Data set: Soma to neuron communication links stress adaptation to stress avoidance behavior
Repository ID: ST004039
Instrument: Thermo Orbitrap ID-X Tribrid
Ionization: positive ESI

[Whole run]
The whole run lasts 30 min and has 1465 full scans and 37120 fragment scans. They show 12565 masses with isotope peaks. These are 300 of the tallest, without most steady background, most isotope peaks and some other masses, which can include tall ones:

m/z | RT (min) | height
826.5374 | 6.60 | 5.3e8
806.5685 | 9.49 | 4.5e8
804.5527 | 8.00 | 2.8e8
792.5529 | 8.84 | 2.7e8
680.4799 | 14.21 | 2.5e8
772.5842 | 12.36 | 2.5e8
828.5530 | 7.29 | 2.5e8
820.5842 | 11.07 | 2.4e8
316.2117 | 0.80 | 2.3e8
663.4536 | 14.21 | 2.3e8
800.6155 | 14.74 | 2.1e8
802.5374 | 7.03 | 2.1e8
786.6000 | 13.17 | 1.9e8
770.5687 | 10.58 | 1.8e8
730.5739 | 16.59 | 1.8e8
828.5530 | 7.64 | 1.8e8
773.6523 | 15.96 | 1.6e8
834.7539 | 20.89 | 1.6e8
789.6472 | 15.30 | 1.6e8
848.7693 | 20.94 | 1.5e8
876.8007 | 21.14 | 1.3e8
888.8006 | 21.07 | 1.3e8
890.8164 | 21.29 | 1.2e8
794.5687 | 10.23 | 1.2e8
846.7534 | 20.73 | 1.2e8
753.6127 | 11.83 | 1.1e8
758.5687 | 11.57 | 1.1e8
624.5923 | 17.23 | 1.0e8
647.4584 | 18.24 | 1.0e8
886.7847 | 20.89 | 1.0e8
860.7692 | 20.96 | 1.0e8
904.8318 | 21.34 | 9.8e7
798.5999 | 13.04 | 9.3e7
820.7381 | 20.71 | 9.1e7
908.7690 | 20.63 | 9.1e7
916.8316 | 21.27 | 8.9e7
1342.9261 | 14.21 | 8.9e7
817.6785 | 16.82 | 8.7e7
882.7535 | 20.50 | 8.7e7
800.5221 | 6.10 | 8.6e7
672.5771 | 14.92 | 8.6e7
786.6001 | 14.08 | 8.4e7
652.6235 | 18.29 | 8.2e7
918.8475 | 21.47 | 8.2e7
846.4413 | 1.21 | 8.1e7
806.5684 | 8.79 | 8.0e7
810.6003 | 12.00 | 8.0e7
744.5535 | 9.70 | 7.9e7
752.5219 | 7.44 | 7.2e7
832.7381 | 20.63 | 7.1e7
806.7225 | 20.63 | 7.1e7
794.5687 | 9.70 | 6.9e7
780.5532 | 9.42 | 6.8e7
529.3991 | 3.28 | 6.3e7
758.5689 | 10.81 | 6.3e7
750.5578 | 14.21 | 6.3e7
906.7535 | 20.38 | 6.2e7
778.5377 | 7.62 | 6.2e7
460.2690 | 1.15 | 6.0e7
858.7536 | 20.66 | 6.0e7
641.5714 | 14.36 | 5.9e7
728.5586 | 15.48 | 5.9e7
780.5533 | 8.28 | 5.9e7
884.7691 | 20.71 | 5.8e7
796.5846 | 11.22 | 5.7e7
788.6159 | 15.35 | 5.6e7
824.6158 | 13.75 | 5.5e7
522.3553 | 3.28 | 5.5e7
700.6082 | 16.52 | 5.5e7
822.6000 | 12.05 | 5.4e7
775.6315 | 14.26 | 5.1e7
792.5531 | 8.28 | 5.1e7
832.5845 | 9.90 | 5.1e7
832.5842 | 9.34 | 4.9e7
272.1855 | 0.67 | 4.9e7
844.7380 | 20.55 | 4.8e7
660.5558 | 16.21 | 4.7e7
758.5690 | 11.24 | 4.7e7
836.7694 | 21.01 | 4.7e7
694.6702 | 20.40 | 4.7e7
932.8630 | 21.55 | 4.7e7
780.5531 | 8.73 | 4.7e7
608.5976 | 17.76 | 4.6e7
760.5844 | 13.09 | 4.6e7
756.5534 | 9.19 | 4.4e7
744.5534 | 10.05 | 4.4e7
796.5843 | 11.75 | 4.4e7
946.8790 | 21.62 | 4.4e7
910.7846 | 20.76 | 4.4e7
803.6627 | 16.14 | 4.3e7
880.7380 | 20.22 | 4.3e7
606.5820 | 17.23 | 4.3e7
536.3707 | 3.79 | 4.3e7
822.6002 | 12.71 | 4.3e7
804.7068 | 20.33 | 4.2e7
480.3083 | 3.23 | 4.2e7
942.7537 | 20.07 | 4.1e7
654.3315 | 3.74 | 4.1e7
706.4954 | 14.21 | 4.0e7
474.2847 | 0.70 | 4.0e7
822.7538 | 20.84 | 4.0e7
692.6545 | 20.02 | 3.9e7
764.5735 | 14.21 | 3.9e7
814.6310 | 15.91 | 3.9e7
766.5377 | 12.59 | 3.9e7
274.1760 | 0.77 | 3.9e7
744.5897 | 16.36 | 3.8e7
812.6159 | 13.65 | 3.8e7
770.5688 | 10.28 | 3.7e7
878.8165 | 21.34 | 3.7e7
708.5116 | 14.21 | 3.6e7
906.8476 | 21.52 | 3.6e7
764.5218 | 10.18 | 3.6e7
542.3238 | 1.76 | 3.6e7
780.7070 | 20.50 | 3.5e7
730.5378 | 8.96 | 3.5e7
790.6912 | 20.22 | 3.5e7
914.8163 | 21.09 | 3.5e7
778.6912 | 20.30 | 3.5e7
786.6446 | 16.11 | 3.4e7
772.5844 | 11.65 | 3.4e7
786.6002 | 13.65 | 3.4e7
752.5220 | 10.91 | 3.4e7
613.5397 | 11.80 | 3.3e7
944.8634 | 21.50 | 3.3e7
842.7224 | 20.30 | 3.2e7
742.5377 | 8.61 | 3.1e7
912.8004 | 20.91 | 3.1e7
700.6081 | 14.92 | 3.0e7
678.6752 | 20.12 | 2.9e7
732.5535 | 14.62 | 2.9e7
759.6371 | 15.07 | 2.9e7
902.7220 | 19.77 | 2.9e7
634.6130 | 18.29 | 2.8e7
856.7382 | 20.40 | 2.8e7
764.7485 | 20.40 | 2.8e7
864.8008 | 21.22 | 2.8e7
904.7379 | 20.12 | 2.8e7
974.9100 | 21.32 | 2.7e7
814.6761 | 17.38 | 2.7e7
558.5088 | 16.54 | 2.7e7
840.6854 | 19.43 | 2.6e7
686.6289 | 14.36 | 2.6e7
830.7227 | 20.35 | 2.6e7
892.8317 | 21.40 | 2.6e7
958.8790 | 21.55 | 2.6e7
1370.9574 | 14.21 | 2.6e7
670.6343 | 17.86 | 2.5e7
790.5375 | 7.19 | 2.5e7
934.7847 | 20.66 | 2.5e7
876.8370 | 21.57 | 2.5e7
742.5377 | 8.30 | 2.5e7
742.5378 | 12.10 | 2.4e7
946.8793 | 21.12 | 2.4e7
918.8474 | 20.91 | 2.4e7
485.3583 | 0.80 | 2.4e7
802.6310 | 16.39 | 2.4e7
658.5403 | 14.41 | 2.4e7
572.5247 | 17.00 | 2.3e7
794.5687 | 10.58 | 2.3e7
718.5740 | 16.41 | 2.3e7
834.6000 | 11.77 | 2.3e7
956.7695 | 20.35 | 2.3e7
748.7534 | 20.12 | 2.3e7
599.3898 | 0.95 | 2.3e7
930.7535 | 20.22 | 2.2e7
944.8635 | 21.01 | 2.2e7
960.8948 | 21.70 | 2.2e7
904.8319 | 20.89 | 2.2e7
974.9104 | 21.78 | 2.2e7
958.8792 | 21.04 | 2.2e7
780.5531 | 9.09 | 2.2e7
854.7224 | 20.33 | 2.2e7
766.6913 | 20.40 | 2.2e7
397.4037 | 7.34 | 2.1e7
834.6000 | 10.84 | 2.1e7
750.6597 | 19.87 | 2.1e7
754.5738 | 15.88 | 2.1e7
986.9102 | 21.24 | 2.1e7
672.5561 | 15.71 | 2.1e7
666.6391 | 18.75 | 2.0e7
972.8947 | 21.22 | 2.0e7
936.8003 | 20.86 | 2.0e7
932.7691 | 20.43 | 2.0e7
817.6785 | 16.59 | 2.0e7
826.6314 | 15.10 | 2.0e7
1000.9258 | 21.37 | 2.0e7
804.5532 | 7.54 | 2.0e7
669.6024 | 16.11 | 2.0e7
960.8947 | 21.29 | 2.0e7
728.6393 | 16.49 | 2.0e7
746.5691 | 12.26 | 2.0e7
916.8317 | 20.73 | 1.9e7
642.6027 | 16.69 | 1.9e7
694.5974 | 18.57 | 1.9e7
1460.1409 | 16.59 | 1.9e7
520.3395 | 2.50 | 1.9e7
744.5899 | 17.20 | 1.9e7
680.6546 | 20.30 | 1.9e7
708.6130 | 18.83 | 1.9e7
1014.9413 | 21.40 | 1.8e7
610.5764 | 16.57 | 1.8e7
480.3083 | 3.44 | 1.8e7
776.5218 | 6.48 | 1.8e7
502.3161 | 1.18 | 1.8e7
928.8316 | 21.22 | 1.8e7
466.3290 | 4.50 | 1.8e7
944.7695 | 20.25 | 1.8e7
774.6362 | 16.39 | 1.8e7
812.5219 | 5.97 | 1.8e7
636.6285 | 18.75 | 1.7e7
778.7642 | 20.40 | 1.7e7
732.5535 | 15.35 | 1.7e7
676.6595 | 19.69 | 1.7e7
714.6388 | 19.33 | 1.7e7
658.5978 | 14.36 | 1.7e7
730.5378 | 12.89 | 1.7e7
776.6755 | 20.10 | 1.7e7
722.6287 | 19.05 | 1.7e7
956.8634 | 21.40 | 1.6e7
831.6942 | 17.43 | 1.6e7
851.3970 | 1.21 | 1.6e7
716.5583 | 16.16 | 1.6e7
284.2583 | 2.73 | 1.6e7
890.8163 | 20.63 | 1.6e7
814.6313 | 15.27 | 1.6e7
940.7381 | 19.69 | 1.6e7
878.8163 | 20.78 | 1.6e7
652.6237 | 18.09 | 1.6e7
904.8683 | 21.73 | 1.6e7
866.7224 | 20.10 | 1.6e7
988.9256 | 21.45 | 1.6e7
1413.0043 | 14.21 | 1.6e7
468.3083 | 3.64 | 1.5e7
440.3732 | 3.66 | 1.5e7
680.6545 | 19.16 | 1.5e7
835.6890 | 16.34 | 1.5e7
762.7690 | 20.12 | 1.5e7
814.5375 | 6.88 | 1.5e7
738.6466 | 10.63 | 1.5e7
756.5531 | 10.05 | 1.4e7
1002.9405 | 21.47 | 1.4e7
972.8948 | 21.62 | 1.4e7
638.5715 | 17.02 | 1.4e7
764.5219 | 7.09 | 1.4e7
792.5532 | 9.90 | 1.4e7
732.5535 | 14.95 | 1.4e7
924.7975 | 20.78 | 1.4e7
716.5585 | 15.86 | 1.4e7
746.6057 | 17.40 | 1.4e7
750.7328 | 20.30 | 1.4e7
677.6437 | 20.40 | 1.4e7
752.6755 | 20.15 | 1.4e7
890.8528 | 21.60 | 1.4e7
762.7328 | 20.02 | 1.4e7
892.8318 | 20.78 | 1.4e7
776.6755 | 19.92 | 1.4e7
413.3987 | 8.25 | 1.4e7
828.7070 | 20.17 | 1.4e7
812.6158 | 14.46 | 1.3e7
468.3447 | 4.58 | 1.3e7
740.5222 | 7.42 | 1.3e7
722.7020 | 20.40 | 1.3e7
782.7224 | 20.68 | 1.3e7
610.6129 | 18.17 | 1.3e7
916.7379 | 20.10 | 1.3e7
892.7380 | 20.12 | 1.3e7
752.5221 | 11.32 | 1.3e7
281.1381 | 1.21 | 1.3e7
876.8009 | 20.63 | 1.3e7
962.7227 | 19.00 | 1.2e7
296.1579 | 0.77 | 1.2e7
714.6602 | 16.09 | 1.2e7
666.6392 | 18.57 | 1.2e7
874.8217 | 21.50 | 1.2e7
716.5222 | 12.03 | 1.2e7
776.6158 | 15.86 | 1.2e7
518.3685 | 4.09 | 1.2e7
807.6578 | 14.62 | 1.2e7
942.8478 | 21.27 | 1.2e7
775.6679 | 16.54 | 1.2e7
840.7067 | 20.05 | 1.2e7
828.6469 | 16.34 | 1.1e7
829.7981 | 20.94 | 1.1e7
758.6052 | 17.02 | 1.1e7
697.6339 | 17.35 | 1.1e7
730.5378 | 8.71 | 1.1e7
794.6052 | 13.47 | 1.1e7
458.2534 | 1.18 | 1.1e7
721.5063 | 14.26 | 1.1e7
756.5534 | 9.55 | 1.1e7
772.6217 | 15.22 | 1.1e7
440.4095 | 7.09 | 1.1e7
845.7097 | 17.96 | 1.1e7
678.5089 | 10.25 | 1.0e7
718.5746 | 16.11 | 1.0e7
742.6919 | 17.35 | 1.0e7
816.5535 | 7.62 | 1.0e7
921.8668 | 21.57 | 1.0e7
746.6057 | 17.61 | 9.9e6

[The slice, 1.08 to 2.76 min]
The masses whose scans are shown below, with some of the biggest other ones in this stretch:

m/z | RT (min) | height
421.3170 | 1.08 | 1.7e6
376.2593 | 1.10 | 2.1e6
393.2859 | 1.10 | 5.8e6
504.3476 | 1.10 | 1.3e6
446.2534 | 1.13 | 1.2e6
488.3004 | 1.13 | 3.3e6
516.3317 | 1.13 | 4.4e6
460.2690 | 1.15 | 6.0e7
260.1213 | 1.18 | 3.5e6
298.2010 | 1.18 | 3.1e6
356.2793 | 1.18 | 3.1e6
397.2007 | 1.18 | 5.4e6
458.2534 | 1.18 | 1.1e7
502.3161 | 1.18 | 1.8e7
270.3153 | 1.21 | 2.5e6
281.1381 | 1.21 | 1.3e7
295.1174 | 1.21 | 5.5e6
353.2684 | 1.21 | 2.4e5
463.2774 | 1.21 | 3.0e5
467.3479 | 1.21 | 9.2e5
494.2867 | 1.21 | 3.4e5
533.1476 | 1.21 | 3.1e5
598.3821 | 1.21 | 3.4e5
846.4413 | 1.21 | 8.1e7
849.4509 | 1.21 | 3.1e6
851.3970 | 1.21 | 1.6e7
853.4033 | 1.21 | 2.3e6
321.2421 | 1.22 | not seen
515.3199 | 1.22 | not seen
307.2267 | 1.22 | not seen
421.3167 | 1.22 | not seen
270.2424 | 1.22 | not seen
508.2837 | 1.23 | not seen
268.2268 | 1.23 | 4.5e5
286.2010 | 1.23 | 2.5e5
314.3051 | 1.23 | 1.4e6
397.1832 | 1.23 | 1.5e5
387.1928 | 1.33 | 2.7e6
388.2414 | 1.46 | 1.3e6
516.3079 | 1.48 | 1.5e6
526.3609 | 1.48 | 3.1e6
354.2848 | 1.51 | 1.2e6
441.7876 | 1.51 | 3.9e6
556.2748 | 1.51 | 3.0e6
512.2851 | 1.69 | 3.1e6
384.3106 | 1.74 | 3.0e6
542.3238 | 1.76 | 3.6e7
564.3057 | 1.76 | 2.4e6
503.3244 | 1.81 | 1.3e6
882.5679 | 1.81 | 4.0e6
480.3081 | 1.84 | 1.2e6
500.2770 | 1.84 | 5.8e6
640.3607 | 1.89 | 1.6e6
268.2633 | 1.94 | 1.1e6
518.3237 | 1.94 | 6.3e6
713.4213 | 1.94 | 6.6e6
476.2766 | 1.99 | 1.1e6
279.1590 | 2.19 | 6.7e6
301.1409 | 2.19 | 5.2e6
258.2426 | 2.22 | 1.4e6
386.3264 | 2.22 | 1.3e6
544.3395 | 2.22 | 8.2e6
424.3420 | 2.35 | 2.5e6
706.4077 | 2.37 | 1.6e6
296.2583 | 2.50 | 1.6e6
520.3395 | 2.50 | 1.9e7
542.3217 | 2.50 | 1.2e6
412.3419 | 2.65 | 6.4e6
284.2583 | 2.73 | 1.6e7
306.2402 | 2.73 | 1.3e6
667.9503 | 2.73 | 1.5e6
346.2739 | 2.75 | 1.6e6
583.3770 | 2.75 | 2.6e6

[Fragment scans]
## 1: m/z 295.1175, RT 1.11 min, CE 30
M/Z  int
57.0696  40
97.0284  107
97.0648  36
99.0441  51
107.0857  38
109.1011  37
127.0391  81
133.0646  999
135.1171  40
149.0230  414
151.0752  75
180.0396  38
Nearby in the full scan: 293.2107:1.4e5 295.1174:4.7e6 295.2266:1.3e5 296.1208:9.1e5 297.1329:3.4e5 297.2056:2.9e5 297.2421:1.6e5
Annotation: Composition C15H19O6+; not identified further.
Peak formulas, by exact mass: m/z 57.0696 C4H9+ | m/z 97.0284 C5H5O2+ | m/z 99.0441 C5H7O2+ | m/z 127.0391 C6H7O3+ | m/z 133.0646 C9H9O+ | m/z 135.1171 C10H15+ | m/z 149.0230 C8H5O3+ | m/z 151.0752 C9H11O2+

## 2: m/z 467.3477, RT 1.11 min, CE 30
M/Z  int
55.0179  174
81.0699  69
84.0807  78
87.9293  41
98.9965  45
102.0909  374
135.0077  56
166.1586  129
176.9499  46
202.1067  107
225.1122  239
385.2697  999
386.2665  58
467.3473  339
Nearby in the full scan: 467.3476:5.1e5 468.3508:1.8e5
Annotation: Tentative composition C26H47N2O5+. Another ion of the same compound would help confirm this.
Peak formulas, by exact mass: m/z 55.0179 C3H3O+ | m/z 81.0699 C6H9+ | m/z 84.0807 C5H10N+ | m/z 102.0909 C5H12NO+ | m/z 166.1586 C11H20N+ | m/z 202.1067 C9H16NO4+ | m/z 225.1122 C12H17O4+ | m/z 385.2697 C20H37N2O5+ (C6H10 lost) | m/z 467.3473 precursor

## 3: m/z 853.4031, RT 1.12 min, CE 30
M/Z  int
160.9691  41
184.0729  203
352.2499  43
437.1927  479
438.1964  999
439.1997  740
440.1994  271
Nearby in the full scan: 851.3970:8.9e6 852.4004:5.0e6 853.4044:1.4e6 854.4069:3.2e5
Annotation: Tentative composition C48H60NaO12+. The selected precursor is its M+2 isotope peak.

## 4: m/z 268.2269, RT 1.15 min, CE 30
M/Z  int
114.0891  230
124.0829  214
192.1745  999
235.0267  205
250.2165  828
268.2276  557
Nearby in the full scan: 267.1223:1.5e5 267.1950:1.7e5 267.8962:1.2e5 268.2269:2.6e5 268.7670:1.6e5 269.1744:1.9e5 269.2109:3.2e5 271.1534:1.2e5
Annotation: Composition C16H30NO2+; not identified further.
Peak formulas, by exact mass: m/z 192.1745 C13H22N+ (C3H8O2 lost) | m/z 250.2165 C16H28NO+ (H2O lost) | m/z 268.2276 precursor

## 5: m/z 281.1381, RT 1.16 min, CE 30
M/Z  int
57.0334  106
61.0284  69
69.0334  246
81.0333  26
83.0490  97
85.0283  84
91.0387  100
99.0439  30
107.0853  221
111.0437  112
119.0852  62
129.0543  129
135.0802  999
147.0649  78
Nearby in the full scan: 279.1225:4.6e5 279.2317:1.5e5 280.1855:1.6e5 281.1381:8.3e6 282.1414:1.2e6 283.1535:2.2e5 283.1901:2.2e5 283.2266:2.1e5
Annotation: Composition C15H21O5+; not identified further.
Peak formulas, by exact mass: m/z 57.0334 C3H5O+ | m/z 61.0284 C2H5O2+ | m/z 69.0334 C4H5O+ | m/z 83.0490 C5H7O+ | m/z 85.0283 C4H5O2+ | m/z 91.0387 C3H7O3+ | m/z 107.0853 C8H11+ | m/z 111.0437 C6H7O2+ | m/z 119.0852 C9H11+ | m/z 129.0543 C6H9O3+ | m/z 135.0802 C9H11O+ | m/z 147.0649 C6H11O4+
Ranked candidates for C15H22O6 [M+H-H2O]+: Cc1ccc(C2OC(CO)C(O)C(C(O)CO)O2)cc1C 0.27 | Cc1ccc(C2OCC(O)C(C(O)C(O)CO)O2)cc1C 0.09 | Cc1ccc(C2OCC(O)C(C(O)C(O)CO)O2)c(C)c1 0.07 | something else 0.57

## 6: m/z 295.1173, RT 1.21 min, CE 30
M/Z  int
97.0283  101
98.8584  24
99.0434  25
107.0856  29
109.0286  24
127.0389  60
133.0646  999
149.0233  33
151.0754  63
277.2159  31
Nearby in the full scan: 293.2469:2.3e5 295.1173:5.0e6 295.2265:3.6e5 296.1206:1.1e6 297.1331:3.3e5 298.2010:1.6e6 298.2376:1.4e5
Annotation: Composition C15H19O6+; not identified further.
Peak formulas, by exact mass: m/z 97.0283 C5H5O2+ | m/z 127.0389 C6H7O3+ | m/z 133.0646 C9H9O+ | m/z 151.0754 C9H11O2+

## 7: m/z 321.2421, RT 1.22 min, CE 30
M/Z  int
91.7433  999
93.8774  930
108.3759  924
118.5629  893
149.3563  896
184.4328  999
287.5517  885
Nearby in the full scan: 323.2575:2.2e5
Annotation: Composition C20H33O3+; not identified further. A better scan would help confirm this. Some main peaks are unassigned, so the spectrum may be mixed.

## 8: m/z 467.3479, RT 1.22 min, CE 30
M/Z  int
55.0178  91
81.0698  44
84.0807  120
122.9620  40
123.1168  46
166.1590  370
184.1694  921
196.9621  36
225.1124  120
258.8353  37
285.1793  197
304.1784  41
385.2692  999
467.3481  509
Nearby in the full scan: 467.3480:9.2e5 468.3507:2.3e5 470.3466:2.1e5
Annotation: Level 4: C26H47N2O5+.
Peak formulas, by exact mass: m/z 55.0178 C3H3O+ | m/z 81.0698 C6H9+ | m/z 84.0807 C5H10N+ | m/z 123.1168 C9H15+ | m/z 166.1590 C11H20N+ | m/z 184.1694 C11H22NO+ | m/z 225.1124 C12H17O4+ | m/z 285.1793 C14H25N2O4+ | m/z 385.2692 C20H37N2O5+ (C6H10 lost) | m/z 467.3481 precursor

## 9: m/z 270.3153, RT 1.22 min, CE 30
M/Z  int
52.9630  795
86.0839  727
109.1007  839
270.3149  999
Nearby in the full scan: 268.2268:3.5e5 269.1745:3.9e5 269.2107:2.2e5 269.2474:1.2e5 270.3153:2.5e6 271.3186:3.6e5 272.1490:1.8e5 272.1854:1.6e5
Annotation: Tentative composition C18H40N+.

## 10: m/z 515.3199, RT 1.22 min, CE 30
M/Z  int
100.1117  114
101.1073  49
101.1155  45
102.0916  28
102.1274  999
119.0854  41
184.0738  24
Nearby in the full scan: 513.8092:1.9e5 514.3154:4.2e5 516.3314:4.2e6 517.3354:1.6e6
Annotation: Tentative composition C30H44NO6+. The selected precursor is its M+1 isotope peak.

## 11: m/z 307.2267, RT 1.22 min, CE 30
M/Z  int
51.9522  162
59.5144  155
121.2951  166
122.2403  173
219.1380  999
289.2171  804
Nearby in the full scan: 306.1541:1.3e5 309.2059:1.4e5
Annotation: Composition C19H31O3+; not identified further. A better scan would help confirm this.

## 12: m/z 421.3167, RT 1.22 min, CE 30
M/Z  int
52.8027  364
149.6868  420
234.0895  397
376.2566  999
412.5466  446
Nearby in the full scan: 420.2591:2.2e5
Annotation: Tentative composition C23H41N4O3+. A better scan would help confirm this. Some main peaks are unassigned, so the spectrum may be mixed.

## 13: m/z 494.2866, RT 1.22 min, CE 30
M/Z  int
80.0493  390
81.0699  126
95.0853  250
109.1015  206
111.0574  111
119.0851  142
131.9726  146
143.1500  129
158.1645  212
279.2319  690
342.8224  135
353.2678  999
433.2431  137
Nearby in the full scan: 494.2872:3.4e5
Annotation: Likely the lipid PE 18:1 (C23H44NO8P, [M+H]+).
Peak formulas, by exact mass: m/z 80.0493 C5H6N+ | m/z 81.0699 C6H9+ | m/z 95.0853 C7H11+ | m/z 109.1015 C8H13+ | m/z 119.0851 C9H11+ | m/z 279.2319 C18H31O2+ | m/z 353.2678 C21H37O4+

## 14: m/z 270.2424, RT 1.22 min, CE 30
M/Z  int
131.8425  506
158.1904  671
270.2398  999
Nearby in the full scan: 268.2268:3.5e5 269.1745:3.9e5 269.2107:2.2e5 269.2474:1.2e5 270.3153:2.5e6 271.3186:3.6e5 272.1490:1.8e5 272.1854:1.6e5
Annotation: Composition C16H32NO2+; not identified further. A better scan would help confirm this.
Peak formulas, by exact mass: m/z 158.1904 C10H24N+ | m/z 270.2398 precursor

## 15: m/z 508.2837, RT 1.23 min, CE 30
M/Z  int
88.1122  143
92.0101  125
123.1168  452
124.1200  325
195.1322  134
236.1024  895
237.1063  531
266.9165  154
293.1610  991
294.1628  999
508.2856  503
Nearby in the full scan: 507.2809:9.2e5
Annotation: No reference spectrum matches. No confident formula. By mass alone: 123.1168 C9H15+, 88.1122 C5H14N+.

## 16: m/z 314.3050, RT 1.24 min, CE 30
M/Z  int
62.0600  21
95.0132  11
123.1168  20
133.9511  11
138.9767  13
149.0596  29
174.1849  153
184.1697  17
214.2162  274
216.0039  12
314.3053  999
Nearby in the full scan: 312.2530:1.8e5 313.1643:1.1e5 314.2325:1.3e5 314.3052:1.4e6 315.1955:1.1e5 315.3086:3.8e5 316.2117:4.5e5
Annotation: C19H40NO2+; most likely C19H39NO2 as [M+H]+. No structure assigned.
Peak formulas, by exact mass: m/z 62.0600 C2H8NO+ | m/z 123.1168 C9H15+ | m/z 174.1849 C10H24NO+ | m/z 184.1697 C11H22NO+ | m/z 214.2162 C13H28NO+ | m/z 314.3053 precursor

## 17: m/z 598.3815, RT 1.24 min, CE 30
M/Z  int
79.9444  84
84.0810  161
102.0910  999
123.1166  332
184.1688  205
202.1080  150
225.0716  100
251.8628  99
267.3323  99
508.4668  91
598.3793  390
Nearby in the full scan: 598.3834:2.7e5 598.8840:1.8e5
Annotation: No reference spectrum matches. No confident formula. By mass alone: 123.1166 C9H15+, 102.0910 C5H12NO+, 84.0810 C5H10N+. Possible markers: 84.0810 (lysine or pipecolate immonium).

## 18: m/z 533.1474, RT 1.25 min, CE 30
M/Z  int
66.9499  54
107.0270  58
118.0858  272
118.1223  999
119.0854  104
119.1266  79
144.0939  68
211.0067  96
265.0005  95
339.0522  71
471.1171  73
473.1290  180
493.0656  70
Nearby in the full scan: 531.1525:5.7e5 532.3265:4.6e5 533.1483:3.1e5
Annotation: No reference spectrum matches. No confident formula. By mass alone: 119.0854 C9H11+, 118.1223 C6H16NO+, 118.0858 C5H12NO2+.

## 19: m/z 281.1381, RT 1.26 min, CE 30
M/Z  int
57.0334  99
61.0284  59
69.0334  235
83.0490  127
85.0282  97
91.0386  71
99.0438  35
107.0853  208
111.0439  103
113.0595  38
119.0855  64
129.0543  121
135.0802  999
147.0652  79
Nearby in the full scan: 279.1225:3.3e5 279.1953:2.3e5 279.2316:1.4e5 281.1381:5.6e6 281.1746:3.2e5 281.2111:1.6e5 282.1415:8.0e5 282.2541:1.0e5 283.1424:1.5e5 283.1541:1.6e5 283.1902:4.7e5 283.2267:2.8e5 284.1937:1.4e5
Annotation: Composition C15H21O5+; not identified further.
Peak formulas, by exact mass: m/z 57.0334 C3H5O+ | m/z 61.0284 C2H5O2+ | m/z 69.0334 C4H5O+ | m/z 83.0490 C5H7O+ | m/z 85.0282 C4H5O2+ | m/z 91.0386 C3H7O3+ | m/z 107.0853 C8H11+ | m/z 111.0439 C6H7O2+ | m/z 119.0855 C9H11+ | m/z 129.0543 C6H9O3+ | m/z 135.0802 C9H11O+ | m/z 147.0652 C6H11O4+
Ranked candidates for C15H22O6 [M+H-H2O]+: Cc1ccc(C2OC(CO)C(O)C(C(O)CO)O2)cc1C 0.27 | Cc1ccc(C2OCC(O)C(C(O)C(O)CO)O2)cc1C 0.09 | Cc1ccc(C2OCC(O)C(C(O)C(O)CO)O2)c(C)c1 0.07 | something else 0.57

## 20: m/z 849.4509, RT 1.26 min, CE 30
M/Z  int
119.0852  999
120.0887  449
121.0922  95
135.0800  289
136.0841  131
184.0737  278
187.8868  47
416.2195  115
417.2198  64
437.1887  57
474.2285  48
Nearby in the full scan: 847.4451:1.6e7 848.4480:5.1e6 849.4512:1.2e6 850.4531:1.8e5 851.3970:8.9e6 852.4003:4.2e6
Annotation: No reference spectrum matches. No confident formula. By mass alone: 135.0800 C9H11O+, 119.0852 C9H11+.

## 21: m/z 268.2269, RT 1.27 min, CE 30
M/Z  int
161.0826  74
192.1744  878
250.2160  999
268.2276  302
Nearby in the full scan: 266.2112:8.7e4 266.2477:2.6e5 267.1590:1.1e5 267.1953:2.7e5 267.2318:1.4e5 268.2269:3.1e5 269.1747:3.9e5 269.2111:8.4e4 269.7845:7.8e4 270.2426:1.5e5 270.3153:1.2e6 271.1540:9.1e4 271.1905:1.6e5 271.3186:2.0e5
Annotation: Composition C16H30NO2+; not identified further.
Peak formulas, by exact mass: m/z 192.1744 C13H22N+ (C3H8O2 lost) | m/z 250.2160 C16H28NO+ (H2O lost) | m/z 268.2276 precursor

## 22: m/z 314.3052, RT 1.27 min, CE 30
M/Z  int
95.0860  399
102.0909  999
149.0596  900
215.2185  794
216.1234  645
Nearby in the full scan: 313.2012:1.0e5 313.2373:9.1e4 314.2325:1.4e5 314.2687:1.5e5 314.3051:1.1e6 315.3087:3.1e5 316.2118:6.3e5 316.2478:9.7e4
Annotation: Tentative composition C19H40NO2+.

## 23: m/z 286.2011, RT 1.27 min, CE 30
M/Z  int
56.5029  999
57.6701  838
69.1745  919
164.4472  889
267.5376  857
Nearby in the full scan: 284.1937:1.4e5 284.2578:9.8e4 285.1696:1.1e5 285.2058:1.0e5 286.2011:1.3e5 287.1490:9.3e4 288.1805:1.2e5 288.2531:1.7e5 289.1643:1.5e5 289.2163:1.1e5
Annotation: Tentative composition C15H28NO4+. A better scan would help confirm this. Some main peaks are unassigned, so the spectrum may be mixed.

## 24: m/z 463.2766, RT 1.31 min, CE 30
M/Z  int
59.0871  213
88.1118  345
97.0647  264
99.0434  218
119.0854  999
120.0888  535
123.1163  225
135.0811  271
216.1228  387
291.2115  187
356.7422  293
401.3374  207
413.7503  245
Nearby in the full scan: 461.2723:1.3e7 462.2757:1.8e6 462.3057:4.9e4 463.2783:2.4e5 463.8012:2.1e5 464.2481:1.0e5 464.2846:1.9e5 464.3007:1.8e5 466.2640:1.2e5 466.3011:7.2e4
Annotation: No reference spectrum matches. No confident formula. By mass alone: 123.1163 C9H15+, 119.0854 C9H11+, 99.0434 C5H7O2+, 97.0647 C6H9O+, 88.1118 C5H14N+.

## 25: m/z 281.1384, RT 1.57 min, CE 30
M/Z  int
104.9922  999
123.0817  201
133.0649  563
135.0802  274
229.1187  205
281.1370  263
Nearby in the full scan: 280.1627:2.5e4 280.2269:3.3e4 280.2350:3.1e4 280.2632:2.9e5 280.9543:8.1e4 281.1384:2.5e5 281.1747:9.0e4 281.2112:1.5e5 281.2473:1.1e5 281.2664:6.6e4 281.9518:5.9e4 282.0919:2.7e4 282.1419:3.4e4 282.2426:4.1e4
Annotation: Tentative composition C15H21O5+. A better scan would help confirm this. The spectrum may be mixed.

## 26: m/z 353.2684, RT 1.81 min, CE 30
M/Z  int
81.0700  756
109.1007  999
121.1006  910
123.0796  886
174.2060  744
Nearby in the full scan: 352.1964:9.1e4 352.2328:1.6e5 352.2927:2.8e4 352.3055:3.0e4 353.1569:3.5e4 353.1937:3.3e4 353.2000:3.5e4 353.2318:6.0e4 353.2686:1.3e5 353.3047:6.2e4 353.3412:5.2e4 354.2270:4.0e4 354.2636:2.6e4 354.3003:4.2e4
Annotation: Composition C21H37O4+; not identified further. May be an in-source fragment.
Peak formulas, by exact mass: m/z 81.0700 C6H9+ | m/z 109.1007 C8H13+ | m/z 121.1006 C9H13+ | m/z 123.0796 C8H11O+

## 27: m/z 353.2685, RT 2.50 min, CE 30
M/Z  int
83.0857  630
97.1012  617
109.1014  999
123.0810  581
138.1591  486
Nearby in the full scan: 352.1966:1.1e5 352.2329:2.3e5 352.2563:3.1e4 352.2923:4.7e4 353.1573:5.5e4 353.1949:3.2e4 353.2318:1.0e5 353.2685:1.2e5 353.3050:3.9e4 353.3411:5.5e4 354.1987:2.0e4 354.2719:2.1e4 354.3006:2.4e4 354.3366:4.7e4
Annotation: Composition C21H37O4+; not identified further.
Peak formulas, by exact mass: m/z 83.0857 C6H11+ | m/z 97.1012 C7H13+ | m/z 109.1014 C8H13+ | m/z 123.0810 C8H11O+
Ranked candidates for C21H36O4 [M+H]+: CCC=CC(CC)CC(C)CC1(CC)C=C(CC)C(CC(=O)O)OO1 0.37 | CCC=CC(CC)CC(C)CC1(CC)CC(C=CC(=O)O)(CC)OO1 0.06 | something else 0.57

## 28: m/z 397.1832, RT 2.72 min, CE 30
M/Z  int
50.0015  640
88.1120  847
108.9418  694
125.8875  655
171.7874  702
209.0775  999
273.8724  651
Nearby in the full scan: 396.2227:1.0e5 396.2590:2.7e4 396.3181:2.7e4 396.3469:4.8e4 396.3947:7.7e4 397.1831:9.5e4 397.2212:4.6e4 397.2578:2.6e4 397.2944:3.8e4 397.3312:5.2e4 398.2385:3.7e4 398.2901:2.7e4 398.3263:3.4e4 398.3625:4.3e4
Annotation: Tentative composition C18H30NaO8+. Another ion of the same compound would help confirm this. Some main peaks are unassigned, so the spectrum may be mixed. The spectrum may be mixed.

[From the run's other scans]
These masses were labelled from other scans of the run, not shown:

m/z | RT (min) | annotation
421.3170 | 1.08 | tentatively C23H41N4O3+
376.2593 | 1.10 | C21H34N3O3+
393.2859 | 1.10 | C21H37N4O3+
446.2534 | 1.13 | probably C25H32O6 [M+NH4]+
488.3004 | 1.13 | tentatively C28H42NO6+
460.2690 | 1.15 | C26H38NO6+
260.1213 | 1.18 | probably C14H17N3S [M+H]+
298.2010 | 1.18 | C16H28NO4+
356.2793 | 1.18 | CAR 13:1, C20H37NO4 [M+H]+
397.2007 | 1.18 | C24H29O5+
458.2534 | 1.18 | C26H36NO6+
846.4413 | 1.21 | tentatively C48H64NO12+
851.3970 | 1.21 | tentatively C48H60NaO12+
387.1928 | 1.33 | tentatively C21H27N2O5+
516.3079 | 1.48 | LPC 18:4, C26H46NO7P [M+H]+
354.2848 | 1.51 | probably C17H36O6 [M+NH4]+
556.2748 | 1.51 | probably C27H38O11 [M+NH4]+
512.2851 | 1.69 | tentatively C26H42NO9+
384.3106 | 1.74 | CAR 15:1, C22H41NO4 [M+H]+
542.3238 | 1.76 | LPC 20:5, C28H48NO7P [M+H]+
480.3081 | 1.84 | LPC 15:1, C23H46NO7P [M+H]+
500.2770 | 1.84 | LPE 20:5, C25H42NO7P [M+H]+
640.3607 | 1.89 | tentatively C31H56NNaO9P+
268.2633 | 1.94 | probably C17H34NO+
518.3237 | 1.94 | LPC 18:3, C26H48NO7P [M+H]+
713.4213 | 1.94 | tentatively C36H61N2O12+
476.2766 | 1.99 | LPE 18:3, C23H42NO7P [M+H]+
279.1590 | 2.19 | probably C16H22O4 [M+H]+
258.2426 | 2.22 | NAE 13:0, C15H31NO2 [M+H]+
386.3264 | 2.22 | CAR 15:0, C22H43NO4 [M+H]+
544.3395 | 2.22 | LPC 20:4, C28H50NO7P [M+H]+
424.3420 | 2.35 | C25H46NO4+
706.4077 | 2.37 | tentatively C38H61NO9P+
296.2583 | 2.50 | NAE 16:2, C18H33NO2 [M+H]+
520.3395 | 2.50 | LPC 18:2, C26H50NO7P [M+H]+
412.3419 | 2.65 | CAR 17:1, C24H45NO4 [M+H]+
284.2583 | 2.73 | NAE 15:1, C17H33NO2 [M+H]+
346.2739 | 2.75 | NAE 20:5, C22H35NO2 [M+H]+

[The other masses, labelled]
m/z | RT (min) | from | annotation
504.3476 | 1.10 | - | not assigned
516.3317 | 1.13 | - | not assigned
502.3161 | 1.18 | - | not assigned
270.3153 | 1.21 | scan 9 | tentatively C18H40N+
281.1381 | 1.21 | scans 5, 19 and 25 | C15H21O5+
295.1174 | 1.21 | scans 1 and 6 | C15H19O6+
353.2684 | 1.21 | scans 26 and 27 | C21H37O4+
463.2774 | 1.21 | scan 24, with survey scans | probably an isotope peak of 460.2690
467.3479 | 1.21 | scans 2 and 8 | tentatively C26H47N2O5+
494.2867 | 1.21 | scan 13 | likely PE 18:1, C23H44NO8P [M+H]+
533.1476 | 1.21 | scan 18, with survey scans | probably an isotope peak of 531.1522
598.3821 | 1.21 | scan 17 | not assigned
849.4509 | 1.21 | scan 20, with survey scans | probably an isotope peak of 846.4413
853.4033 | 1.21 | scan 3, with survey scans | probably an isotope peak of 851.3970
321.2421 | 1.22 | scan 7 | probably C20H33O3+ (the spectrum may be mixed) (not in the survey scan, so doubtful)
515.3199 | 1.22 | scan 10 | perhaps an isotope peak of C30H44NO6+ (not in the survey scan, so doubtful)
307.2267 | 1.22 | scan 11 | probably C19H31O3+ (not in the survey scan, so doubtful)
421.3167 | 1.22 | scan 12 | tentatively C23H41N4O3+ (the spectrum may be mixed) (not in the survey scan, so doubtful)
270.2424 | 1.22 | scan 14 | probably C16H32NO2+ (not in the survey scan, so doubtful)
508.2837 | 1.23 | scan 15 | not assigned
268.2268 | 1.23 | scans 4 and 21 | C16H30NO2+
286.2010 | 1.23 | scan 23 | tentatively C15H28NO4+ (the spectrum may be mixed)
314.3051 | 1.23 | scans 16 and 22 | probably C19H39NO2 [M+H]+
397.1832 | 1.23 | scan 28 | tentatively C18H30NaO8+ (the spectrum may be mixed)
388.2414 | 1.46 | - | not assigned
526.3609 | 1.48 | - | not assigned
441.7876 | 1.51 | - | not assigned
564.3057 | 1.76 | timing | probably [M+Na]+ of the molecule that gives 542.3238 (LPC 20:5)
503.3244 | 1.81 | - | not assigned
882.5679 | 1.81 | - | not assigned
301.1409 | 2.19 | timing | probably [M+Na]+ of the molecule that gives 279.1590 (C16H22O4)
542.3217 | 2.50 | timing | probably [M+Na]+ of the molecule that gives 520.3395 (LPC 18:2)
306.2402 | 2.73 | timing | probably [M+Na]+ of the molecule that gives 284.2583 (NAE 15:1)
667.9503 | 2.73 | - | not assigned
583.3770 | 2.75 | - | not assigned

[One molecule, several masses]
- At 1.76 min, 2 masses probably come from one molecule, LPC 20:5 (C28H48NO7P): 542.3238 [M+H]+ and 564.3057 [M+Na]+.
- At 2.19 min, 2 masses probably come from one molecule, C16H22O4: 279.1590 [M+H]+ and 301.1409 [M+Na]+.
- At 2.50 min, 2 masses probably come from one molecule, LPC 18:2 (C26H50NO7P): 520.3395 [M+H]+ and 542.3217 [M+Na]+.
- At 2.73 min, 2 masses probably come from one molecule, NAE 15:1 (C17H33NO2): 284.2583 [M+H]+ and 306.2402 [M+Na]+.